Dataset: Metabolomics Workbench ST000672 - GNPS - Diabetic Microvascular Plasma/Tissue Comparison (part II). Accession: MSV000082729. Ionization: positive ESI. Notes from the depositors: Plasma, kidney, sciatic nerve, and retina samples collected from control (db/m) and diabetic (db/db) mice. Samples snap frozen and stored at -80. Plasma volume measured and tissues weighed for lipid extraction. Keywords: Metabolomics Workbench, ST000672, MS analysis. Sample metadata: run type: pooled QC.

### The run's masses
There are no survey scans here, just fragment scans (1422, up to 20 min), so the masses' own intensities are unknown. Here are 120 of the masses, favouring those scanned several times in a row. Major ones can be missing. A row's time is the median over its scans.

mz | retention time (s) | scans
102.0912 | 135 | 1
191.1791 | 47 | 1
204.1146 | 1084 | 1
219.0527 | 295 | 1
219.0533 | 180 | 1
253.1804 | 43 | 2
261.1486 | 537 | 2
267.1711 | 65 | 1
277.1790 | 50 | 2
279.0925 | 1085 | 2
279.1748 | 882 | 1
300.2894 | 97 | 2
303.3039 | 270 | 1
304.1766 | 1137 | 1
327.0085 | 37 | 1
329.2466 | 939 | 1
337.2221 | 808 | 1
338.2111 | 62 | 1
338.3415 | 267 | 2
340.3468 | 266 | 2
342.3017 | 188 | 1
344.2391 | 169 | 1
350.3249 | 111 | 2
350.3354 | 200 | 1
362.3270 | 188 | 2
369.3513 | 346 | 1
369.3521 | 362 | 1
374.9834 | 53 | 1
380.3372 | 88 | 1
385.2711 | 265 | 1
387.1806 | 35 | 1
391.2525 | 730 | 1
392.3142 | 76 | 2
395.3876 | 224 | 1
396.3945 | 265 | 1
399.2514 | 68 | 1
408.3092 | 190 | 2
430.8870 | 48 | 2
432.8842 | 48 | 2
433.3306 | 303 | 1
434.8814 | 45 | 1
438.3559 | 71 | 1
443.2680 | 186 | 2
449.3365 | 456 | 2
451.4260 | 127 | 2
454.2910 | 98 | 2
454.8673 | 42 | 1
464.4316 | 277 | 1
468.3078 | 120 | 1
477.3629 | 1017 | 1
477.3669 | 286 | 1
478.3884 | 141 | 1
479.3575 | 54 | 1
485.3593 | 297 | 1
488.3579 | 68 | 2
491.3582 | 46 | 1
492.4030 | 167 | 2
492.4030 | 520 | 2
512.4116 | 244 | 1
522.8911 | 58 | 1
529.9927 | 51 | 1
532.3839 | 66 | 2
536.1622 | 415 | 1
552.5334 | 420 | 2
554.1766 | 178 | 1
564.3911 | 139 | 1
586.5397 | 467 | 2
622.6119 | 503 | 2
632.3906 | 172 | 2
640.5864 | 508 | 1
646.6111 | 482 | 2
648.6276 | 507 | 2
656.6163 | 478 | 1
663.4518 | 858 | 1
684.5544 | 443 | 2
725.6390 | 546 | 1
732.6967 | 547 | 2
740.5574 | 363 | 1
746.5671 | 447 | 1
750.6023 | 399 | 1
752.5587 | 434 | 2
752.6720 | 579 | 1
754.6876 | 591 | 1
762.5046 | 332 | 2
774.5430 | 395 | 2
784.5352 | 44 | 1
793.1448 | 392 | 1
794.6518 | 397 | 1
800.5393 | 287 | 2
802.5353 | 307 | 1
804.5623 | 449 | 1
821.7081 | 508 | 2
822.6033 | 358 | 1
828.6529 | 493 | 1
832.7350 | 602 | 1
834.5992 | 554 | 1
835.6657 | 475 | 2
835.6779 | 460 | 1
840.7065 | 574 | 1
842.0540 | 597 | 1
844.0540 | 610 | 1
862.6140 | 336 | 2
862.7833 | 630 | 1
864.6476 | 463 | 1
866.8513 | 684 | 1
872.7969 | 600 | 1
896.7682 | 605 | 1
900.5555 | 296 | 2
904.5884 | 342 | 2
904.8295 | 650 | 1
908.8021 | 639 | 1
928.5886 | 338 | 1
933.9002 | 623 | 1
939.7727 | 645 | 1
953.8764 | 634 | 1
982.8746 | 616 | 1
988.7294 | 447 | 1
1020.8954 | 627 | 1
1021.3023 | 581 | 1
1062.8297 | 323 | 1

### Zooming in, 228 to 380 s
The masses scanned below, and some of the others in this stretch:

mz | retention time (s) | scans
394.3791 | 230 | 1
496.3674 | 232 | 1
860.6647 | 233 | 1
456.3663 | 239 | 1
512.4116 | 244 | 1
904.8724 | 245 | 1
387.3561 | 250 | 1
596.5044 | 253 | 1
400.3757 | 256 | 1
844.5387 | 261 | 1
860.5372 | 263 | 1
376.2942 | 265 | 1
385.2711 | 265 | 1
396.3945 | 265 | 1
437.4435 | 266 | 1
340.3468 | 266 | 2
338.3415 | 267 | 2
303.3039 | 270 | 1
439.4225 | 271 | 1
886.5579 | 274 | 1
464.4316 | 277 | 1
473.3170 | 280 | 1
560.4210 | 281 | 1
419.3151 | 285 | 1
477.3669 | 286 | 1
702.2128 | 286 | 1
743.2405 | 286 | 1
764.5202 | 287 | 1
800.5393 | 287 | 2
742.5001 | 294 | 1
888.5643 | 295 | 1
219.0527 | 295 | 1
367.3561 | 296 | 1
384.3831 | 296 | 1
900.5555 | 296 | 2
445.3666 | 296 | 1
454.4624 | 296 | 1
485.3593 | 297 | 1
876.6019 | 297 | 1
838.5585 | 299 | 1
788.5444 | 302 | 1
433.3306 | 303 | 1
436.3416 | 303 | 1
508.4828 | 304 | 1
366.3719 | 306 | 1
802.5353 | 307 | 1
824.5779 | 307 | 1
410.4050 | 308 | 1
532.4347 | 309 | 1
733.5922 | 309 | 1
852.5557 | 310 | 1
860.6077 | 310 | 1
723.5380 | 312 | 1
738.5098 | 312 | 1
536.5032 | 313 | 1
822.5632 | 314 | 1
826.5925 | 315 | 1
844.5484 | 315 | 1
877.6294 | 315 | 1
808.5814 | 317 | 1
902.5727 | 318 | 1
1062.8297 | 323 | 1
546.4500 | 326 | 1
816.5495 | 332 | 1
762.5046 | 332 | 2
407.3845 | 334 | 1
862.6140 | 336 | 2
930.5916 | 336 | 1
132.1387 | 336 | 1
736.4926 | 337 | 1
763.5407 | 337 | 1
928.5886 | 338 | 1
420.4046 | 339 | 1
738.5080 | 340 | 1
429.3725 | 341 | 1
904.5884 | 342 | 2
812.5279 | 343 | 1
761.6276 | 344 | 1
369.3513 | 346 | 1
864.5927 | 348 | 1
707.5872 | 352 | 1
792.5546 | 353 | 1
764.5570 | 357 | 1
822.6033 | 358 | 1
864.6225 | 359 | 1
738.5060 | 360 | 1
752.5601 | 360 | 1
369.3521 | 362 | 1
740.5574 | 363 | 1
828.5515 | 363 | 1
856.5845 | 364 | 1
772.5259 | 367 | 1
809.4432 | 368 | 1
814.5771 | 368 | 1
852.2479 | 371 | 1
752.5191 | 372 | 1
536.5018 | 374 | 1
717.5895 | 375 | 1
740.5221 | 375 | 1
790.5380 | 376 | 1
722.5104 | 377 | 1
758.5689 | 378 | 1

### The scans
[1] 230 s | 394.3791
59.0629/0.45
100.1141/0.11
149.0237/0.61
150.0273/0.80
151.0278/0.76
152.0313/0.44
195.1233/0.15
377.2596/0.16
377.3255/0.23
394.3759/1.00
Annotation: Unknown.

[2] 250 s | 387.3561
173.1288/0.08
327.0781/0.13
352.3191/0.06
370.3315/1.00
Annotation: Best ion formula, uncertain: C22H47N2O3+.
Peaks: 173.1288 = C8H17N2O2+ | 352.3191 = C22H42NO2+ (loss of H2O + NH3) | 370.3315 = C22H44NO3+ (loss of NH3)
Chance of each structure for C22H43NO3 [M+NH4]+: 2-(tetradecanoylamino)octanoic acid, CCCCCCCCCCCCCC(=O)NC(CCCCCC)C(=O)O, p=12% | N-Palmitoyl isoleucine, CCCCCCCCCCCCCCCC(=O)NC(C(=O)O)C(C)CC, p=3% | none of these, p=85%

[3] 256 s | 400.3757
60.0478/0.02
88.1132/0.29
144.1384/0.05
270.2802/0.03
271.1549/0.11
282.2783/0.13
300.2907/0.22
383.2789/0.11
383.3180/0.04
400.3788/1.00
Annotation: Lipid Cer 24:0;O2 (C24H49NO3, [M+H]+); chains and positions are not fixed.
Peaks: 88.1132 = C5H14N+ | 144.1384 = C8H18NO+ | 270.2802 = C17H36NO+ (loss of C7H14O2) | 282.2783 = C18H36NO+ (loss of C6H14O2) | 300.2907 = C18H38NO2+ (loss of C6H12O) | 400.3788 = C24H50NO3+ (precursor)

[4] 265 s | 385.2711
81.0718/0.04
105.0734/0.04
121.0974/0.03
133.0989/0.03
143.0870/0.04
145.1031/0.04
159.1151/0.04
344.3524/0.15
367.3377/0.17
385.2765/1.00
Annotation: Best ion formula, uncertain: C25H37O3+. The call may need more than this one scan.

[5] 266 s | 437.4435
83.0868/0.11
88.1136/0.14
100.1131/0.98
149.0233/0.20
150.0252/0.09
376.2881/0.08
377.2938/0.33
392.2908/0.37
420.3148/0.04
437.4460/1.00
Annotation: C28H57N2O+; most likely C28H56N2O as [M+H]+. No structure assigned.

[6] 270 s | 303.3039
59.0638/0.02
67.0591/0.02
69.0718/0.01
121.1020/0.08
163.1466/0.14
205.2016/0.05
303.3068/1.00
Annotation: Best ion formula, uncertain: C22H39+. A better scan would help confirm this.

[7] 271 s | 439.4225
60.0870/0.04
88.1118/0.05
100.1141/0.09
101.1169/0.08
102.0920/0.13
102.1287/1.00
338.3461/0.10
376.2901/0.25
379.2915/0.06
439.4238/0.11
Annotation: Ranked ion formulas (unconfirmed): C27H55N2O2+, score 0.11. Low-mass fragments fit 102.1287 C6H16N+, 102.0920 C5H12NO+, 88.1118 C5H14N+.

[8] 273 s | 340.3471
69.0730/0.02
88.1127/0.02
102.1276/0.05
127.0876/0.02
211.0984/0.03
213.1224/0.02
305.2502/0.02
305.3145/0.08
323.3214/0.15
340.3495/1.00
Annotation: Precursor loses NH3 to 323.3214. Low-mass fragments fit 127.0876 C6H11N2O+, 102.1276 C6H16N+, 88.1127 C5H14N+.

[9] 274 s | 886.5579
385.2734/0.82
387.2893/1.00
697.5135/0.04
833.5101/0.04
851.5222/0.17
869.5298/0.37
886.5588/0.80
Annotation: C50H81NO10P+; most likely C50H77O10P as [M+NH4]+. No structure assigned.
Peaks: 387.2893 = C25H39O3+ | 833.5101 = C50H74O8P+ (loss of 2 H2O + NH3) | 851.5222 = C50H76O9P+ (loss of H2O + NH3) | 869.5298 = C50H78O10P+ (loss of NH3) | 886.5588 = C50H81NO10P+ (precursor)

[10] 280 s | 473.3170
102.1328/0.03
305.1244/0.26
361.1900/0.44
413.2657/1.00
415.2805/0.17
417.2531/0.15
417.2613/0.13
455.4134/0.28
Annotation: Best ion formula, uncertain: C29H46O3P+. A better scan would help confirm this.

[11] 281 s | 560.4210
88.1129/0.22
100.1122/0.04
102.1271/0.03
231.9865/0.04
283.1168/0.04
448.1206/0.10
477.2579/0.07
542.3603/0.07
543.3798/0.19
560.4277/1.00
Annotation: Low-mass fragments fit 102.1271 C6H16N+, 100.1122 C6H14N+, 88.1129 C5H14N+.

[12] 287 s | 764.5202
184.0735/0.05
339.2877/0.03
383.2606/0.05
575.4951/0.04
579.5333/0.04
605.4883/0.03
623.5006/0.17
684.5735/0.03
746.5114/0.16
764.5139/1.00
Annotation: The ion is best explained as C43H75NO8P+.
Peaks: 184.0735 = C5H15NO4P+ | 339.2877 = C21H39O3+ | 579.5333 = C37H71O4+ (loss of C6H4NO4P) | 746.5114 = C43H73NO7P+ (loss of H2O)

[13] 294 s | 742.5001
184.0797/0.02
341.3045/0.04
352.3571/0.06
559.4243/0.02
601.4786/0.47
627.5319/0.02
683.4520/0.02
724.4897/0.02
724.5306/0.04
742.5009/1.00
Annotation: Best ion formula, uncertain: C40H73NO9P+.
Peaks: 341.3045 = C21H41O3+ | 352.3571 = C23H46NO+ | 601.4786 = C38H66O3P+ (loss of C2H7NO6) | 724.4897 = C40H71NO8P+ (loss of H2O) | 742.5009 = C40H73NO9P+ (precursor)

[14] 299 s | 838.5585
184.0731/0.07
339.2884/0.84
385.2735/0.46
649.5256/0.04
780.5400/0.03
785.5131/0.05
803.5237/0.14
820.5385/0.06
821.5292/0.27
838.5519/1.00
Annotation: Level 3: C46H77O10P | [M+NH4]+ | BMP 18:1_22:6 or isomer. Double-bond positions are not determined.
Peaks: 184.0731 = C5H15NO4P+ | 339.2884 = C21H39O3+ | 838.5519 = C46H81NO10P+ (precursor)

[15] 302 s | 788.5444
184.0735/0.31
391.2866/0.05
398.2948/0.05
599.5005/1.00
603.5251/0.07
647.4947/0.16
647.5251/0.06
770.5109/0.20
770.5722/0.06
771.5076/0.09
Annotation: Best ion formula, uncertain: C42H79NO10P+.
Peaks: 184.0735 = C5H15NO4P+ | 391.2866 = C24H39O4+ | 599.5005 = C39H67O4+ | 647.5251 = C40H71O6+ (loss of C2H8NO4P) | 770.5109 = C42H75O10P+•

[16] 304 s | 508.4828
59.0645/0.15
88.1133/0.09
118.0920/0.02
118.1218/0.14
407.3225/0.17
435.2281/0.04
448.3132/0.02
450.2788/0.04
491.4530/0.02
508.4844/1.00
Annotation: Low-mass fragments fit 118.1218 C6H16NO+, 88.1133 C5H14N+.

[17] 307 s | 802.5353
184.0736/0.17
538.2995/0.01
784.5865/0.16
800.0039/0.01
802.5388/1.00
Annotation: [M+H]+ of PC 38:8, C46H76NO8P (rule-based lipid annotation).
Peaks: 184.0736 = C5H15NO4P+ | 802.5388 = C46H77NO8P+ (precursor)

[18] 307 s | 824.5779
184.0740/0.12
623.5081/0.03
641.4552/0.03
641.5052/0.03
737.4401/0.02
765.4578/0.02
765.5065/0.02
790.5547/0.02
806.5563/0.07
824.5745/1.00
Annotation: C46H83NO9P+; most likely C46H82NO9P as [M+H]+. No structure assigned. Class: Glycerophospholipids.
Peaks: 184.0740 = C5H15NO4P+ | 641.4552 = C36H66O7P+ (loss of C10H17NO2) | 641.5052 = C41H70O3P+ (loss of C5H13NO6) | 765.5065 = C43H74O9P+ (loss of C3H9N) | 790.5547 = C46H79O8P+• | 824.5745 = C46H83NO9P+ (precursor)

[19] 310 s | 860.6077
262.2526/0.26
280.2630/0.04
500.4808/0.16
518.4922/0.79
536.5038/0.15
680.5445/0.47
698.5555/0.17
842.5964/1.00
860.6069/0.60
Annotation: A weak lead: Hex2Cer 34:2;O2, C46H85NO13, [M+H]+.
Peaks: 262.2526 = C18H32N+ | 518.4922 = C34H64NO2+ | 536.5038 = C34H66NO3+ | 680.5445 = C40H74NO7+ (loss of C6H12O6) | 698.5555 = C40H76NO8+ (loss of C6H10O5) | 842.5964 = C46H84NO12+ (loss of H2O) | 860.6069 = C46H86NO13+ (precursor)

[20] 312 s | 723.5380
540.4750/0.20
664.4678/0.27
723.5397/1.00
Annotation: C39H77N2NaO6P+; most likely C39H77N2O6P as [M+Na]+. No structure assigned.
Peaks: 664.4678 = C36H68NNaO6P+ (loss of C3H9N) | 723.5397 = C39H77N2NaO6P+ (precursor)

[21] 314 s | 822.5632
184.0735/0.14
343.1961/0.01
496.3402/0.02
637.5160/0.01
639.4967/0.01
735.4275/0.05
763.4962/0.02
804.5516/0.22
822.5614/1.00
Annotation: Likely the lipid PC 38:6;O (C46H80NO9P, [M+H]+).
Peaks: 184.0735 = C5H15NO4P+ | 763.4962 = C43H72O9P+ (loss of C3H9N) | 804.5516 = C46H79NO8P+ (loss of H2O) | 822.5614 = C46H81NO9P+ (precursor)

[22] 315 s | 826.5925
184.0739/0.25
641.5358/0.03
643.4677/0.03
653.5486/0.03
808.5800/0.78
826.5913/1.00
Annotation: Best ion formula, uncertain: C46H85NO9P+. A better scan would help confirm this.

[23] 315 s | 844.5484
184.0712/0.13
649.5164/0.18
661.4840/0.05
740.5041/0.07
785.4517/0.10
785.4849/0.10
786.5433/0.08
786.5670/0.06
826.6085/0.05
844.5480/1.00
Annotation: Elutes with scan 21, and the two masses fit one molecule, C46H80NO9P, as [M+H]+ there and [M+Na]+ here. Likely the lipid PC 38:6;O (C46H80NO9P, [M+Na]+). Another ion of the same compound would help confirm this.

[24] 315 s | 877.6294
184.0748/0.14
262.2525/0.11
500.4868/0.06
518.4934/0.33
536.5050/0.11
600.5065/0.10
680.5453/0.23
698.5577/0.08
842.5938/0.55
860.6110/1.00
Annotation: Elutes with scan 19, and together they fit one molecule, C46H85NO13, as [M+H]+ there and [M+NH4]+ here. That would make the ion C46H89N2O13+.
Peaks: 184.0748 = C12H10NO+ | 262.2525 = C18H32N+ | 518.4934 = C34H64NO2+ | 536.5050 = C34H66NO3+ | 680.5453 = C40H74NO7+ (loss of C6H15NO6) | 698.5577 = C40H76NO8+ (loss of C6H13NO5) | 842.5938 = C46H84NO12+ (loss of H2O + NH3) | 860.6110 = C46H86NO13+ (loss of NH3)

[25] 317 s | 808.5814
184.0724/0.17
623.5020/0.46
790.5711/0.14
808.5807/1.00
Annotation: Best ion formula, uncertain: C46H83NO8P+. Another ion of the same compound would help confirm this.
Peaks: 184.0724 = C5H15NO4P+ | 790.5711 = C46H81NO7P+ (loss of H2O) | 808.5807 = C46H83NO8P+ (precursor)

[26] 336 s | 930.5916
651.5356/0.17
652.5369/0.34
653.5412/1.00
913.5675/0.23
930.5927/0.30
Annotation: Best ion formula, uncertain: C49H87NO13P+. What was isolated is the M+2 isotope of that ion.

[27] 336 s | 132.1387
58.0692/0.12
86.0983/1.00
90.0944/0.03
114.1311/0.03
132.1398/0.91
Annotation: Best ion formula, uncertain: C7H18NO+. A better scan would help confirm this. Some main peaks are unassigned, so the spectrum may be mixed.

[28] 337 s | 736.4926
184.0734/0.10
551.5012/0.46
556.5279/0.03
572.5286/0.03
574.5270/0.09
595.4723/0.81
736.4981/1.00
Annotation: The ion is best explained as C41H71NO8P+.
Peaks: 184.0734 = C5H15NO4P+ | 551.5012 = C35H67O4+ (loss of C6H4NO4P) | 595.4723 = C39H63O4+ (loss of C2H8NO4P) | 736.4981 = C41H71NO8P+ (precursor)

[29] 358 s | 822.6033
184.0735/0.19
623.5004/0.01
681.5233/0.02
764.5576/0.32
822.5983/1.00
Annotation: Best ion formula, uncertain: C47H85NO8P+. A better scan would help confirm this.
Peaks: 184.0735 = C5H15NO4P+ | 681.5233 = C40H74O6P+ (loss of C7H11NO2) | 764.5576 = C44H79NO7P+ (loss of C3H6O) | 822.5983 = C47H85NO8P+ (precursor)

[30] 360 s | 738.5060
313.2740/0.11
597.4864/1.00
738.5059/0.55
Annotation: Composition C41H73NO8P+; not identified further.

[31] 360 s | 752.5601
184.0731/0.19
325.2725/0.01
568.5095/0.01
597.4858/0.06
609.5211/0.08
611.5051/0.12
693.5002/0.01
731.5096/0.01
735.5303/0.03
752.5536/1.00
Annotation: Level 4: C43H79NO7P+.
Peaks: 184.0731 = C5H15NO4P+ | 325.2725 = C20H37O3+ | 568.5095 = C38H66NO2+ (loss of C5H13O5P) | 735.5303 = C43H76O7P+ (loss of NH3) | 752.5536 = C43H79NO7P+ (precursor)

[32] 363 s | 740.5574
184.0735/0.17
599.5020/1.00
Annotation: Composition C42H79NO7P+; not identified further.
Peaks: 184.0735 = C5H15NO4P+ | 599.5020 = C39H67O4+

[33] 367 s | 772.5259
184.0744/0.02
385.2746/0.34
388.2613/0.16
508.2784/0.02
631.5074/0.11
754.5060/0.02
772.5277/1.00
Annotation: Composition C45H75NO7P+; not identified further.
Peaks: 184.0744 = C5H15NO4P+ | 385.2746 = C25H37O3+ | 772.5277 = C45H75NO7P+ (precursor)

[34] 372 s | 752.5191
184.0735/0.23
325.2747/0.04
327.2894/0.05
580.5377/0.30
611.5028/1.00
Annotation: Composition C42H75NO8P+; not identified further.

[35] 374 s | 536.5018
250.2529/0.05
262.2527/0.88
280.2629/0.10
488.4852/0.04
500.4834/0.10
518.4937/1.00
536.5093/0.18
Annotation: C34H66NO3+; most likely C34H65NO3 as [M+H]+. No structure assigned.
Peaks: 250.2529 = C17H32N+ | 262.2527 = C18H32N+ | 280.2629 = C18H34NO+ | 500.4834 = C34H62NO+ (loss of 2 H2O) | 518.4937 = C34H64NO2+ (loss of H2O) | 536.5093 = C34H66NO3+ (precursor)

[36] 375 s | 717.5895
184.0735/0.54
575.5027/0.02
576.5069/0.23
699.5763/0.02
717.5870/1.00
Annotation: SM 35:1;O2, C40H81N2O6P, [M+H]+; sphingomyelin by its class-specific fragments. Only the total of carbons and double bonds is known.
Peaks: 184.0735 = C5H15NO4P+ | 717.5870 = C40H82N2O6P+ (precursor)

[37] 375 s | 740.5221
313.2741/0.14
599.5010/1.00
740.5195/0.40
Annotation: Lipid: PE 36:4 (C41H74NO8P, [M+H]+).
Peaks: 313.2741 = C19H37O3+ | 599.5010 = C39H67O4+ (loss of C2H8NO4P) | 740.5195 = C41H75NO8P+ (precursor)

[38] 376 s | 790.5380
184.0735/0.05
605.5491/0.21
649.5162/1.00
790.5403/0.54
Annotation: Level 3: PE 40:7 | C45H76NO8P | [M+H]+. Only the total of carbons and double bonds is known.
Peaks: 605.5491 = C39H73O4+ (loss of C6H4NO4P) | 790.5403 = C45H77NO8P+ (precursor)

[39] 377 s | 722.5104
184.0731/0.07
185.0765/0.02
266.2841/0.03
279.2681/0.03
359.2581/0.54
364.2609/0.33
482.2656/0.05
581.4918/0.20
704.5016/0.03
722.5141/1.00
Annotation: Composition C41H73NO7P+; not identified further.
Peaks: 184.0731 = C5H15NO4P+ | 266.2841 = C18H36N+ | 279.2681 = C19H35O+ | 359.2581 = C23H35O3+ | 364.2609 = C18H39NO4P+ | 482.2656 = C25H41NO6P+ | 704.5016 = C41H71NO6P+ (loss of H2O) | 722.5141 = C41H73NO7P+ (precursor)

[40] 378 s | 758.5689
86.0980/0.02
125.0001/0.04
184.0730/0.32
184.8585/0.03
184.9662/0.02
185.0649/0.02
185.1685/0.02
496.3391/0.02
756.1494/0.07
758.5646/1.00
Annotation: Fragments are those of a phosphatidylcholine. Mass fits PC 34:2, C42H80NO8P, as [M+H]+.
Peaks: 125.0001 = C2H6O4P+ | 184.0730 = C5H15NO4P+ | 496.3391 = C24H51NO7P+ | 758.5646 = C42H81NO8P+ (precursor)

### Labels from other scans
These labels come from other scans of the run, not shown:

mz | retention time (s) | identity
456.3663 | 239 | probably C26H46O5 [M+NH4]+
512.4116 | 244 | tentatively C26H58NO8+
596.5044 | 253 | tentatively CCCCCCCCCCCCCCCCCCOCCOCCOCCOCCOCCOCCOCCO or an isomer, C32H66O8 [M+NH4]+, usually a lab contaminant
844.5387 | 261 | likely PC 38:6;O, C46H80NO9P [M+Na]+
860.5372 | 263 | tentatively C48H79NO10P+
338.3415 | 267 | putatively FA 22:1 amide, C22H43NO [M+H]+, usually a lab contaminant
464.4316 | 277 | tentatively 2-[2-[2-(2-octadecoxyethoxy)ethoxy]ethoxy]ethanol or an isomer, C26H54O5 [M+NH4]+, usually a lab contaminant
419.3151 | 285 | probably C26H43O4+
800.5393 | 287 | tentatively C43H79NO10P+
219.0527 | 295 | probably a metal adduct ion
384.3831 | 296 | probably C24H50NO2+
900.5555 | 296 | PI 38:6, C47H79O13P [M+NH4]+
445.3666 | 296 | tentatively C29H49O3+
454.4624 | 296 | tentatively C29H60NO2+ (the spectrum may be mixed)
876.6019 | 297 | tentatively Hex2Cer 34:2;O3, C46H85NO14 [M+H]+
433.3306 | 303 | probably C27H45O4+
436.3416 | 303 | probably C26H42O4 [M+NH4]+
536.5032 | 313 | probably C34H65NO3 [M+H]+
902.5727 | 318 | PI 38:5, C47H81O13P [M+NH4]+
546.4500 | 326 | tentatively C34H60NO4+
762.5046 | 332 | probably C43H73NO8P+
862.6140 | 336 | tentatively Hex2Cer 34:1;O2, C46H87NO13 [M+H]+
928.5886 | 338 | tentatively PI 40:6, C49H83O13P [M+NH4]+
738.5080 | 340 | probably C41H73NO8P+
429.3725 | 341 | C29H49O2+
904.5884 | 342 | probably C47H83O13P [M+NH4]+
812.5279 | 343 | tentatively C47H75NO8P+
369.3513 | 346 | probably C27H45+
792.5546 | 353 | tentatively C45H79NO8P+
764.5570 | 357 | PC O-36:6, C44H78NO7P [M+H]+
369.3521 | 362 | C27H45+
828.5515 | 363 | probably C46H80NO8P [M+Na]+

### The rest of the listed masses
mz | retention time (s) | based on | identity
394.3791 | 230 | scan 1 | unassigned
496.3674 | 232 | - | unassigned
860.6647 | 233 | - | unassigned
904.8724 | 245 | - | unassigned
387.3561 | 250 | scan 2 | tentatively C22H47N2O3+
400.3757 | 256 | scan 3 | Cer 24:0;O2, C24H49NO3 [M+H]+
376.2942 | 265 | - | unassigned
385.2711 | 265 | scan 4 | tentatively C25H37O3+
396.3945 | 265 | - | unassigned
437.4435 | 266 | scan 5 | probably C28H56N2O [M+H]+
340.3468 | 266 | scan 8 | unassigned
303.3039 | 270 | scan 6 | tentatively C22H39+
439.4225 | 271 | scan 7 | unassigned
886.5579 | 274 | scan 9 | probably C50H77O10P [M+NH4]+
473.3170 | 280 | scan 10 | tentatively C29H46O3P+
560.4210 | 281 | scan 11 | unassigned
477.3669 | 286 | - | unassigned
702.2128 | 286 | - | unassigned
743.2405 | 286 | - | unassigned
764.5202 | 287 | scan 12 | C43H75NO8P+
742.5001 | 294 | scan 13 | tentatively C40H73NO9P+
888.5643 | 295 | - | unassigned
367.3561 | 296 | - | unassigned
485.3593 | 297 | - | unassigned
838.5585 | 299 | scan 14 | tentatively BMP 18:1_22:6 or an isomer, C46H77O10P [M+NH4]+
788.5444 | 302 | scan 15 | tentatively C42H79NO10P+
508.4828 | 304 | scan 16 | unassigned
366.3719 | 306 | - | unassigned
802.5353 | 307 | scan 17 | PC 38:8, C46H76NO8P [M+H]+
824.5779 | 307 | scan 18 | probably C46H82NO9P [M+H]+
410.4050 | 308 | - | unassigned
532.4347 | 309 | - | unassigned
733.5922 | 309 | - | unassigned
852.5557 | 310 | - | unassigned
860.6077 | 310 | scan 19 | tentatively Hex2Cer 34:2;O2, C46H85NO13 [M+H]+
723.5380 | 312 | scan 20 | probably C39H77N2O6P [M+Na]+
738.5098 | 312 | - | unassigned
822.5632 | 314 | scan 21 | likely PC 38:6;O, C46H80NO9P [M+H]+
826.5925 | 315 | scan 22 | tentatively C46H85NO9P+
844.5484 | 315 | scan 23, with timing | probably [M+Na]+ of the molecule that gives 822.5632 (likely PC 38:6;O)
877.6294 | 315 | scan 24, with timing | probably [M+NH4]+ of the molecule that gives 860.6077 (tentatively Hex2Cer 34:2;O2)
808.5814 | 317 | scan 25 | tentatively C46H83NO8P+
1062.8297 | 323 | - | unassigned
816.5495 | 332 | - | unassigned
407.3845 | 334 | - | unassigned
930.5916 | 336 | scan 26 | perhaps an isotope peak of C49H87NO13P+
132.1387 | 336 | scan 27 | tentatively C7H18NO+ (the spectrum may be mixed)
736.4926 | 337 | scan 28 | C41H71NO8P+
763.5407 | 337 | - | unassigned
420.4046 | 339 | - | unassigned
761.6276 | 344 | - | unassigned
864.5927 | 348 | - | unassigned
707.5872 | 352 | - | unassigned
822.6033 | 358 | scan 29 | tentatively C47H85NO8P+
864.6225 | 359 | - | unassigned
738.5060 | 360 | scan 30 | probably C41H73NO8P+
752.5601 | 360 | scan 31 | C43H79NO7P+
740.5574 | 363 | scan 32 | C42H79NO7P+
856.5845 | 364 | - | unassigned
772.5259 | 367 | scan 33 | C45H75NO7P+
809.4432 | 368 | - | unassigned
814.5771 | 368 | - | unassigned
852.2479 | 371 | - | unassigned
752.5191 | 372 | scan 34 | probably C42H75NO8P+
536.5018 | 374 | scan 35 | probably C34H65NO3 [M+H]+
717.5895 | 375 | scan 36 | SM 35:1;O2, C40H81N2O6P [M+H]+
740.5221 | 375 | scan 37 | PE 36:4, C41H74NO8P [M+H]+
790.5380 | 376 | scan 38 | PE 40:7, C45H76NO8P [M+H]+
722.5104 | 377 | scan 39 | C41H73NO7P+
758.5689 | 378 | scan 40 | PC 34:2, C42H80NO8P [M+H]+

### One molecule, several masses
- At 310 s, 2 masses probably come from one molecule, tentatively Hex2Cer 34:2;O2 (C46H85NO13): 860.6077 [M+H]+ and 877.6294 [M+NH4]+.
- At 314 s, 2 masses probably come from one molecule, likely PC 38:6;O (C46H80NO9P): 822.5632 [M+H]+ and 844.5484 [M+Na]+.